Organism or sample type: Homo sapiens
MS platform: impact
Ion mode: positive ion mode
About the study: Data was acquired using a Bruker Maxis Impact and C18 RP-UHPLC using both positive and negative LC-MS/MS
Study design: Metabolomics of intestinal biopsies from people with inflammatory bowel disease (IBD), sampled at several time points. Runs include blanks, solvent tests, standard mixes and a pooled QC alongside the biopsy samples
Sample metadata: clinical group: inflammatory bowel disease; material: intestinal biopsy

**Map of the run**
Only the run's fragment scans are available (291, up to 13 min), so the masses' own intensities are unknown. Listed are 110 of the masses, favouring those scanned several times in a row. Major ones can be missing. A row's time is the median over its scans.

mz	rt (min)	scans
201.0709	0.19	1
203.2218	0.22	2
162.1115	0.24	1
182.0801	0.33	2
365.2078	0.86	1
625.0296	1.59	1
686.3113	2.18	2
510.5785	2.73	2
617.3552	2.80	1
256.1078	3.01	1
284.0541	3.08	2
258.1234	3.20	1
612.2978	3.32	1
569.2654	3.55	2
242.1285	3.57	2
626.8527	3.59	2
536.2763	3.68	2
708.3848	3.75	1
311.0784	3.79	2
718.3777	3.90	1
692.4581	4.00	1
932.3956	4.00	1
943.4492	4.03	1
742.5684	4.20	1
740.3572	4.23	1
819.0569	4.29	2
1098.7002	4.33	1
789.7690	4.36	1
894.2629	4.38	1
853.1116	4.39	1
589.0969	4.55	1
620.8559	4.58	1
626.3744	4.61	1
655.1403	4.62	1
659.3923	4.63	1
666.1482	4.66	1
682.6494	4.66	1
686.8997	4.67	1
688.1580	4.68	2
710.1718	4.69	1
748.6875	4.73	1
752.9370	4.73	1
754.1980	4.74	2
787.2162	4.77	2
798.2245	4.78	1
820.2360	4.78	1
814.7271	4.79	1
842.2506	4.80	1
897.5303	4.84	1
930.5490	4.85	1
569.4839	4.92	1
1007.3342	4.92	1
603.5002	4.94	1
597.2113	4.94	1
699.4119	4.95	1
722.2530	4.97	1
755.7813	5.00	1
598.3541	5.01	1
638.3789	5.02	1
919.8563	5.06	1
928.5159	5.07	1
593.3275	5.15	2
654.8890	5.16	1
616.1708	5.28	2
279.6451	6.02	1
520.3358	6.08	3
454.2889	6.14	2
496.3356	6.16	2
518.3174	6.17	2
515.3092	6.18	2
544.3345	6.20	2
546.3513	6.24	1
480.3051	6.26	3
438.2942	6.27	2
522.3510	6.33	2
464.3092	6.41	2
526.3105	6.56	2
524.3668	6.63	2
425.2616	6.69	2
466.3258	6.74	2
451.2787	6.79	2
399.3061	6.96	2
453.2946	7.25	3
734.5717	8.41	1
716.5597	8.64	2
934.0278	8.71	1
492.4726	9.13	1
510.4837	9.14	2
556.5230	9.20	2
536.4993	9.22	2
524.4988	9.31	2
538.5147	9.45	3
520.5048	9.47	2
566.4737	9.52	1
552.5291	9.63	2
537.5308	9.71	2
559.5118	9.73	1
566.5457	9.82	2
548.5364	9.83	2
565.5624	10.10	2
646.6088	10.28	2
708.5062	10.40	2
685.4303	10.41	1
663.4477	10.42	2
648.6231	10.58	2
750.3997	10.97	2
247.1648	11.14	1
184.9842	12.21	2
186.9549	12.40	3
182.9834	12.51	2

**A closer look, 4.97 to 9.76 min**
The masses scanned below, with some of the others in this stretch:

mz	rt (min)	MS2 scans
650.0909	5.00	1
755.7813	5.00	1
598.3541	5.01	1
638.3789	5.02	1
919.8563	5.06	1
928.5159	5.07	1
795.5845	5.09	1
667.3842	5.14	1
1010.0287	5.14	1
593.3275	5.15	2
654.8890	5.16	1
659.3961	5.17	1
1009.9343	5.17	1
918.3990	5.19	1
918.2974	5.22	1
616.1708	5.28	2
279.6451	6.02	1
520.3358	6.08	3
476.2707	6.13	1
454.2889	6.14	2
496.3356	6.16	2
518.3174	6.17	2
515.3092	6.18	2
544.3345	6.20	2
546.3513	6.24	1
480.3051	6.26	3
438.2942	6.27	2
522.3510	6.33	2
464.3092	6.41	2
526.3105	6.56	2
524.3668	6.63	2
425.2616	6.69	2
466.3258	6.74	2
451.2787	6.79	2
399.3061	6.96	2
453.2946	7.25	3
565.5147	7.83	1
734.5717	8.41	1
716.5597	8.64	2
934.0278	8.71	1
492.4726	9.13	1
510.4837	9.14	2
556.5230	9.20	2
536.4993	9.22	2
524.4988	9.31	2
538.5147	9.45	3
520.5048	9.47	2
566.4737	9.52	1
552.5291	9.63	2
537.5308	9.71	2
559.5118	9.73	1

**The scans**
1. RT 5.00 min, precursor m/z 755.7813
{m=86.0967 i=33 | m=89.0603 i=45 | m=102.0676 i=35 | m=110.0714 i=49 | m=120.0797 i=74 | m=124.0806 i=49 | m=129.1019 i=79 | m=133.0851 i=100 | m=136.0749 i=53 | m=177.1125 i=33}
Low-mass fragments fit 136.0749 C8H10NO+, 133.0851 C6H13O3+, 129.1019 C6H13N2O+, 120.0797 C8H10N+. Possible markers: 136.0749 (tyrosine immonium), 133.0851 (polyethylene glycol unit), 120.0797 (phenylalanine immonium). Formula: undetermined. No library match.

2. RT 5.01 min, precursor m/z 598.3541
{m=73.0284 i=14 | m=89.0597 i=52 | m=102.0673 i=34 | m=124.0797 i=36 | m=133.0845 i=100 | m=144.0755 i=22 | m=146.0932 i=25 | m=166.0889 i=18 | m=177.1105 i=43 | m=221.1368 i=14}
Low-mass fragments fit 144.0755 C5H10N3O2+, 89.0597 C4H9O2+, 73.0284 C3H5O2+. Possible markers: 89.0597 (polyethylene glycol unit). Formula: undetermined. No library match.

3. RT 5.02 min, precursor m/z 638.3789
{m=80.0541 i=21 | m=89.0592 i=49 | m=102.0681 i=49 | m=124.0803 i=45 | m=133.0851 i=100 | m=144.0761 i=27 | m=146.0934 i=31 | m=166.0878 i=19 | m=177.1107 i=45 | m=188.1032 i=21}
Low-mass fragments fit 144.0761 C5H10N3O2+, 133.0851 C6H13O3+, 89.0592 C4H9O2+. Possible markers: 133.0851 (polyethylene glycol unit), 89.0592 (polyethylene glycol unit). Formula: undetermined. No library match.

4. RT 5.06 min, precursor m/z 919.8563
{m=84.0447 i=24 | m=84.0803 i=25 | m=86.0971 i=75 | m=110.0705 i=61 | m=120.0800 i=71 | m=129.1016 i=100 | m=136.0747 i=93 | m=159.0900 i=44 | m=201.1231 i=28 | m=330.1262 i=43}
Low-mass fragments fit 129.1016 C6H13N2O+, 120.0800 C8H10N+, 110.0705 C5H8N3+, 84.0803 C5H10N+. Possible markers: 120.0800 (phenylalanine immonium), 110.0705 (histidine immonium), 84.0803 (lysine or pipecolate immonium). Formula: undetermined. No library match.

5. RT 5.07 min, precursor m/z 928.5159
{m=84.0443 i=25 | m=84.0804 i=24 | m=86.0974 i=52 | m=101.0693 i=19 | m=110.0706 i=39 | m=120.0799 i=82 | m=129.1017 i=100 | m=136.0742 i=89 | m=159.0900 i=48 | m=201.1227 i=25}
Low-mass fragments fit 129.1017 C6H13N2O+, 120.0799 C8H10N+, 110.0706 C5H8N3+, 84.0804 C5H10N+, 84.0443 C4H6NO+. Possible markers: 120.0799 (phenylalanine immonium), 110.0706 (histidine immonium), 84.0804 (lysine or pipecolate immonium). Formula: undetermined. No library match.

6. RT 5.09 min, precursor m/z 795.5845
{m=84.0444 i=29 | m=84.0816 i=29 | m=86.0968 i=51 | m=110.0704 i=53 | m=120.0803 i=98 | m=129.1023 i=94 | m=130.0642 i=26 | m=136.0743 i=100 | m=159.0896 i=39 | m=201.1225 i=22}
Low-mass fragments fit 130.0642 C9H8N+, 120.0803 C8H10N+, 110.0704 C5H8N3+, 84.0444 C4H6NO+. Possible markers: 130.0642 (indole methylene), 120.0803 (phenylalanine immonium), 110.0704 (histidine immonium). Formula: undetermined. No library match.

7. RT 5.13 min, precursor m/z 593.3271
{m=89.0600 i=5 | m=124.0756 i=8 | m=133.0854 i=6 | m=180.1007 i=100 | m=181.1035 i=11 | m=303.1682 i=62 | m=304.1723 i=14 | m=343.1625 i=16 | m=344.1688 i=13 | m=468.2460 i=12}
Likely formula C33H44N4O6 ([M+H]+, ion C33H45N4O6+). Estimated probability 0.97. Class: Tetrapyrroles and derivatives.
Peaks:
  m/z 124.0756 C7H10NO+
  m/z 180.1007 C10H14NO2+
  m/z 303.1682 C17H23N2O3+
  m/z 343.1625 C19H23N2O4+
  m/z 344.1688 C14H24N4O6+•
  m/z 468.2460 C26H34N3O5+
Ranked candidates for C33H44N4O6 [M+H]+:
  47% Urobilinogen, CCC1=C(C)C(Cc2[nH]c(Cc3[nH]c(CC4NC(=O)C(C)=C4CC)c(C)c3CCC(=O)O)c(CCC(=O)O)c2C)NC1=O
  14% CCC1=C(C)C(Cc2[nH]c(Cc3[nH]c(CC4NC(=O)C(CC)=C4C)c(C)c3CCC(=O)O)c(CCC(=O)O)c2C)NC1=O
  39% other

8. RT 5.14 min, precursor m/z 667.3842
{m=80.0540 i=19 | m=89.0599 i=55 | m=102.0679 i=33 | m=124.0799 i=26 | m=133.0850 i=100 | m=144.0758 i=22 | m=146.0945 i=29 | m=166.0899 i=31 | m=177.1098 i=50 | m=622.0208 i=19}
Low-mass fragments fit 144.0758 C5H10N3O2+, 133.0850 C6H13O3+, 89.0599 C4H9O2+. Possible markers: 133.0850 (polyethylene glycol unit), 89.0599 (polyethylene glycol unit). Formula: undetermined. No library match.

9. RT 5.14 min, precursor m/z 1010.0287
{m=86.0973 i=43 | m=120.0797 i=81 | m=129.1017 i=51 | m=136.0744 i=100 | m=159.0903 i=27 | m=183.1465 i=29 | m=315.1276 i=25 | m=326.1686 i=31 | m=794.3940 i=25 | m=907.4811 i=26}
Low-mass fragments fit 159.0903 C10H11N2+, 129.1017 C6H13N2O+, 120.0797 C8H10N+. Possible markers: 159.0903 (tryptophan immonium), 120.0797 (phenylalanine immonium). Formula: undetermined. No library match.

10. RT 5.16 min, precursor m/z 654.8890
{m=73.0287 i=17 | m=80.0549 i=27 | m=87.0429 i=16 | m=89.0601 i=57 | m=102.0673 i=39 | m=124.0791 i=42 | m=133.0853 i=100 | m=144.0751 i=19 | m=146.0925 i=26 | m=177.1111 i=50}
Low-mass fragments fit 133.0853 C6H13O3+, 73.0287 C3H5O2+. Possible markers: 133.0853 (polyethylene glycol unit). Formula: undetermined. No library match.

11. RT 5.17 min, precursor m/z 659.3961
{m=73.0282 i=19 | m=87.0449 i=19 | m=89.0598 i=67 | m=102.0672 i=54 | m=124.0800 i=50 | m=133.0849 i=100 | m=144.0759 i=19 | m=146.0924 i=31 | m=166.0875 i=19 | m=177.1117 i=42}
Low-mass fragments fit 144.0759 C5H10N3O2+, 89.0598 C4H9O2+, 73.0282 C3H5O2+. Possible markers: 89.0598 (polyethylene glycol unit). Formula: undetermined. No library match.

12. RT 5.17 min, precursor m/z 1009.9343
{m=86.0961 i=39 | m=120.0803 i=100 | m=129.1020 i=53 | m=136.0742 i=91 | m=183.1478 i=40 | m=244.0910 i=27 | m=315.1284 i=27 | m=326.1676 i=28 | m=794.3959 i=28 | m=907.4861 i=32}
Low-mass fragments fit 129.1020 C6H13N2O+, 120.0803 C8H10N+, 86.0961 C5H12N+. Possible markers: 120.0803 (phenylalanine immonium), 86.0961 (leucine or isoleucine immonium). Formula: undetermined. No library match.

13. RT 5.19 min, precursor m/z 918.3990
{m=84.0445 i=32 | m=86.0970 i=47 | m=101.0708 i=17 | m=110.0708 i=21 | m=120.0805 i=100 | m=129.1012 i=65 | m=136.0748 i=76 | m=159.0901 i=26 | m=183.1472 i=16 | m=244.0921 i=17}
Low-mass fragments fit 136.0748 C8H10NO+, 120.0805 C8H10N+, 110.0708 C5H8N3+, 101.0708 C4H9N2O+, 84.0445 C4H6NO+. Possible markers: 136.0748 (tyrosine immonium), 120.0805 (phenylalanine immonium), 110.0708 (histidine immonium). Formula: undetermined. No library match.

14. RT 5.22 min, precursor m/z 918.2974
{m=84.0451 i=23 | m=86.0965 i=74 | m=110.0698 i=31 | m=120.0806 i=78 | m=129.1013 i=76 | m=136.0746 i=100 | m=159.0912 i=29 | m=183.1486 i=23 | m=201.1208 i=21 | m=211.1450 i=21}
Low-mass fragments fit 159.0912 C10H11N2+, 120.0806 C8H10N+, 86.0965 C5H12N+. Possible markers: 159.0912 (tryptophan immonium), 120.0806 (phenylalanine immonium), 86.0965 (leucine or isoleucine immonium). Formula: undetermined. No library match.

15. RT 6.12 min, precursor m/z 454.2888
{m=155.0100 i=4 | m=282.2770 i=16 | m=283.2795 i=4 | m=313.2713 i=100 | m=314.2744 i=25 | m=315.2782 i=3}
Fragments are those of a lysophosphatidylethanolamine. Mass fits LPE 16:0, C21H44NO7P, as [M+H]+.
Peaks:
  m/z 155.0100 C3H8O5P+
  m/z 282.2770 C18H36NO+
  m/z 313.2713 C19H37O3+

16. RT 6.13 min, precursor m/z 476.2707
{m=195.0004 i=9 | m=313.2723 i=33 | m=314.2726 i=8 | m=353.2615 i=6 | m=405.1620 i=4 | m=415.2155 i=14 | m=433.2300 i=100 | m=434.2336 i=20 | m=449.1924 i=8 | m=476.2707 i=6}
Comes out with scan 15, and the two masses fit one molecule, C21H44NO7P, as [M+H]+ there and [M+Na]+ here. A weak lead: LPE 16:0, C21H44NO7P, [M+Na]+. This ion alone may not settle the call. Estimated probability 0.58.
Peaks:
  m/z 313.2723 C19H37O3+
  m/z 433.2300 C19H39NaO7P+ (loss of C2H5N)
  m/z 476.2707 C21H44NNaO7P+ precursor

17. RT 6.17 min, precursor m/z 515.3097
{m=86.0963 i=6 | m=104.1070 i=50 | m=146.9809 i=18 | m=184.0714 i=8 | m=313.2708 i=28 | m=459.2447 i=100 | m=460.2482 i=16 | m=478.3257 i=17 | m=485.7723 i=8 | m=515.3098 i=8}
Low-mass fragments fit 104.1070 C5H14NO+, 86.0963 C5H12N+. Possible markers: 104.1070 (choline). Formula: undetermined. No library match.

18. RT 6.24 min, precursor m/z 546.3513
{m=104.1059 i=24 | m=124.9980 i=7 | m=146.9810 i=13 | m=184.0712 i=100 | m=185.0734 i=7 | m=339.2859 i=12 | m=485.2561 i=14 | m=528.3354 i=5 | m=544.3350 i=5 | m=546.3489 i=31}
Likely formula C28H52NO7P ([M+H]+, ion C28H53NO7P+). Estimated probability 0.78. Class: Glycerophospholipids. A better scan would help confirm this.
Peaks:
  m/z 104.1059 C5H14NO+
  m/z 546.3489 C28H53NO7P+ precursor

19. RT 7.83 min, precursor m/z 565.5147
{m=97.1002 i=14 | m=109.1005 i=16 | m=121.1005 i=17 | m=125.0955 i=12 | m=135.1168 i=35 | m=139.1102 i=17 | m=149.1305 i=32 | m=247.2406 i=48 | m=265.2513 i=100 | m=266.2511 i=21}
Ion formula C36H69O4+; adduct and structure open. Estimated probability 1.00. Class: Fatty Acyls.
Peaks:
  m/z 97.1002 C7H13+
  m/z 109.1005 C8H13+
  m/z 121.1005 C9H13+
  m/z 125.0955 C8H13O+
  m/z 135.1168 C10H15+
  m/z 139.1102 C9H15O+
  m/z 247.2406 C18H31+
  m/z 265.2513 C18H33O+

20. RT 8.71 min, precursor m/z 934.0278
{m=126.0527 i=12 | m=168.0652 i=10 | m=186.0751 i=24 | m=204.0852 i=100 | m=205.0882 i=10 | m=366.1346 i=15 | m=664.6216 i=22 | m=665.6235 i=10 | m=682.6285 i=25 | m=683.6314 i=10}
Low-mass fragments fit 168.0652 C8H10NO3+. Formula: undetermined. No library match.

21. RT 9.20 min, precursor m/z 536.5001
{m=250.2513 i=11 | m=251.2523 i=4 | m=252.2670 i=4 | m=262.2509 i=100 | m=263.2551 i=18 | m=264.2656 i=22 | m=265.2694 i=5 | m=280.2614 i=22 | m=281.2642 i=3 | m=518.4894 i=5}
Likely formula C34H65NO3 ([M+H]+, ion C34H66NO3+). Estimated probability 0.96.
Peaks:
  m/z 250.2513 C17H32N+
  m/z 252.2670 C17H34N+
  m/z 262.2509 C18H32N+
  m/z 280.2614 C18H34NO+
  m/z 518.4894 C34H64NO2+ (loss of H2O)

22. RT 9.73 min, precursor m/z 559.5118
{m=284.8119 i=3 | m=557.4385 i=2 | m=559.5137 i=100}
Ion formula C34H68N2NaO2+; adduct and structure open. This ion alone may not settle the call.

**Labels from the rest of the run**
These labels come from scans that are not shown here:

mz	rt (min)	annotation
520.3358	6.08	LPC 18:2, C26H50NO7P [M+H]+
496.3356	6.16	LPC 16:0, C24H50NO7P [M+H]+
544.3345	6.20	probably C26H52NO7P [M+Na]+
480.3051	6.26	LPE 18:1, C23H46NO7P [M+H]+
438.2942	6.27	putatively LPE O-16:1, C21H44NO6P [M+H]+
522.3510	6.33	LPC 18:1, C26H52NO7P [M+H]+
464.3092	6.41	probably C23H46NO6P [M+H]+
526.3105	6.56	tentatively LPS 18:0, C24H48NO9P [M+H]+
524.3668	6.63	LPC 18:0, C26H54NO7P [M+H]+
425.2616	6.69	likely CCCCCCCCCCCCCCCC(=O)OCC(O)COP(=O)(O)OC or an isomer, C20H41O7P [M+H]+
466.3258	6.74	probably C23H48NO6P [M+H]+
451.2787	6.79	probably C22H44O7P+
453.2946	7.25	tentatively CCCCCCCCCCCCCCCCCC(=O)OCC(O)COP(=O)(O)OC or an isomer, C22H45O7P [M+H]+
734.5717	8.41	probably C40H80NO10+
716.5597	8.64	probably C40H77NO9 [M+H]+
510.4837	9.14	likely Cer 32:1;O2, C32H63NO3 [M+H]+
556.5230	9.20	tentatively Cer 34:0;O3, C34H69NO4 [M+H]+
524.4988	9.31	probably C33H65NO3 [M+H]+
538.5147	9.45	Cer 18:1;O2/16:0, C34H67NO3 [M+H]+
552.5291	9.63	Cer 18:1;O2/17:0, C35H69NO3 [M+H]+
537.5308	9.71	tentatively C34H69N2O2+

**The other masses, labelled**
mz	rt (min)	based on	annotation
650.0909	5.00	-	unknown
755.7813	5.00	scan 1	unknown
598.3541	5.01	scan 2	unknown
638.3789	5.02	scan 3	unknown
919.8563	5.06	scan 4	unknown
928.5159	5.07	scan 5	unknown
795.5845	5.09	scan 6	unknown
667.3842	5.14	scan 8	unknown
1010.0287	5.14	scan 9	unknown
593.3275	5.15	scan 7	probably C33H44N4O6 [M+H]+
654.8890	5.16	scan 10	unknown
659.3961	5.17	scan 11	unknown
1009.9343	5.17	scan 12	unknown
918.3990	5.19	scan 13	unknown
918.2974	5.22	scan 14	unknown
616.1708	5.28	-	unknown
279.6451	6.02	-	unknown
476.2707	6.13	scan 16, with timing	probably [M+Na]+ of the molecule that gives 454.2889 (LPE 16:0)
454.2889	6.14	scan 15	LPE 16:0, C21H44NO7P [M+H]+
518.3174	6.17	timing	probably [M+Na]+ of the molecule that gives 496.3356 (LPC 16:0)
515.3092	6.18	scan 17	unknown
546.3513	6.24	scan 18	probably C28H52NO7P [M+H]+
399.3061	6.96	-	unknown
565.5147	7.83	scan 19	C36H69O4+
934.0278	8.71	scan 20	unknown
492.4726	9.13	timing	probably [M+H-H2O]+ of the molecule that gives 510.4837 (likely Cer 32:1;O2)
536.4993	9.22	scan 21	probably C34H65NO3 [M+H]+
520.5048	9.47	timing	probably [M+H-H2O]+ of the molecule that gives 538.5147 (Cer 18:1;O2/16:0)
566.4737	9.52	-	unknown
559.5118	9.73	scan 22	probably C34H68N2NaO2+

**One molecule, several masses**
- At 6.14 min, 2 masses probably come from one molecule, LPE 16:0 (C21H44NO7P): 454.2889 [M+H]+ and 476.2707 [M+Na]+.
- At 6.16 min, 2 masses probably come from one molecule, LPC 16:0 (C24H50NO7P): 496.3356 [M+H]+ and 518.3174 [M+Na]+.
- At 9.14 min, 2 masses probably come from one molecule, likely Cer 32:1;O2 (C32H63NO3): 510.4837 [M+H]+ and 492.4726 [M+H-H2O]+.
- At 9.45 min, 2 masses probably come from one molecule, Cer 18:1;O2/16:0 (C34H67NO3): 538.5147 [M+H]+ and 520.5048 [M+H-H2O]+.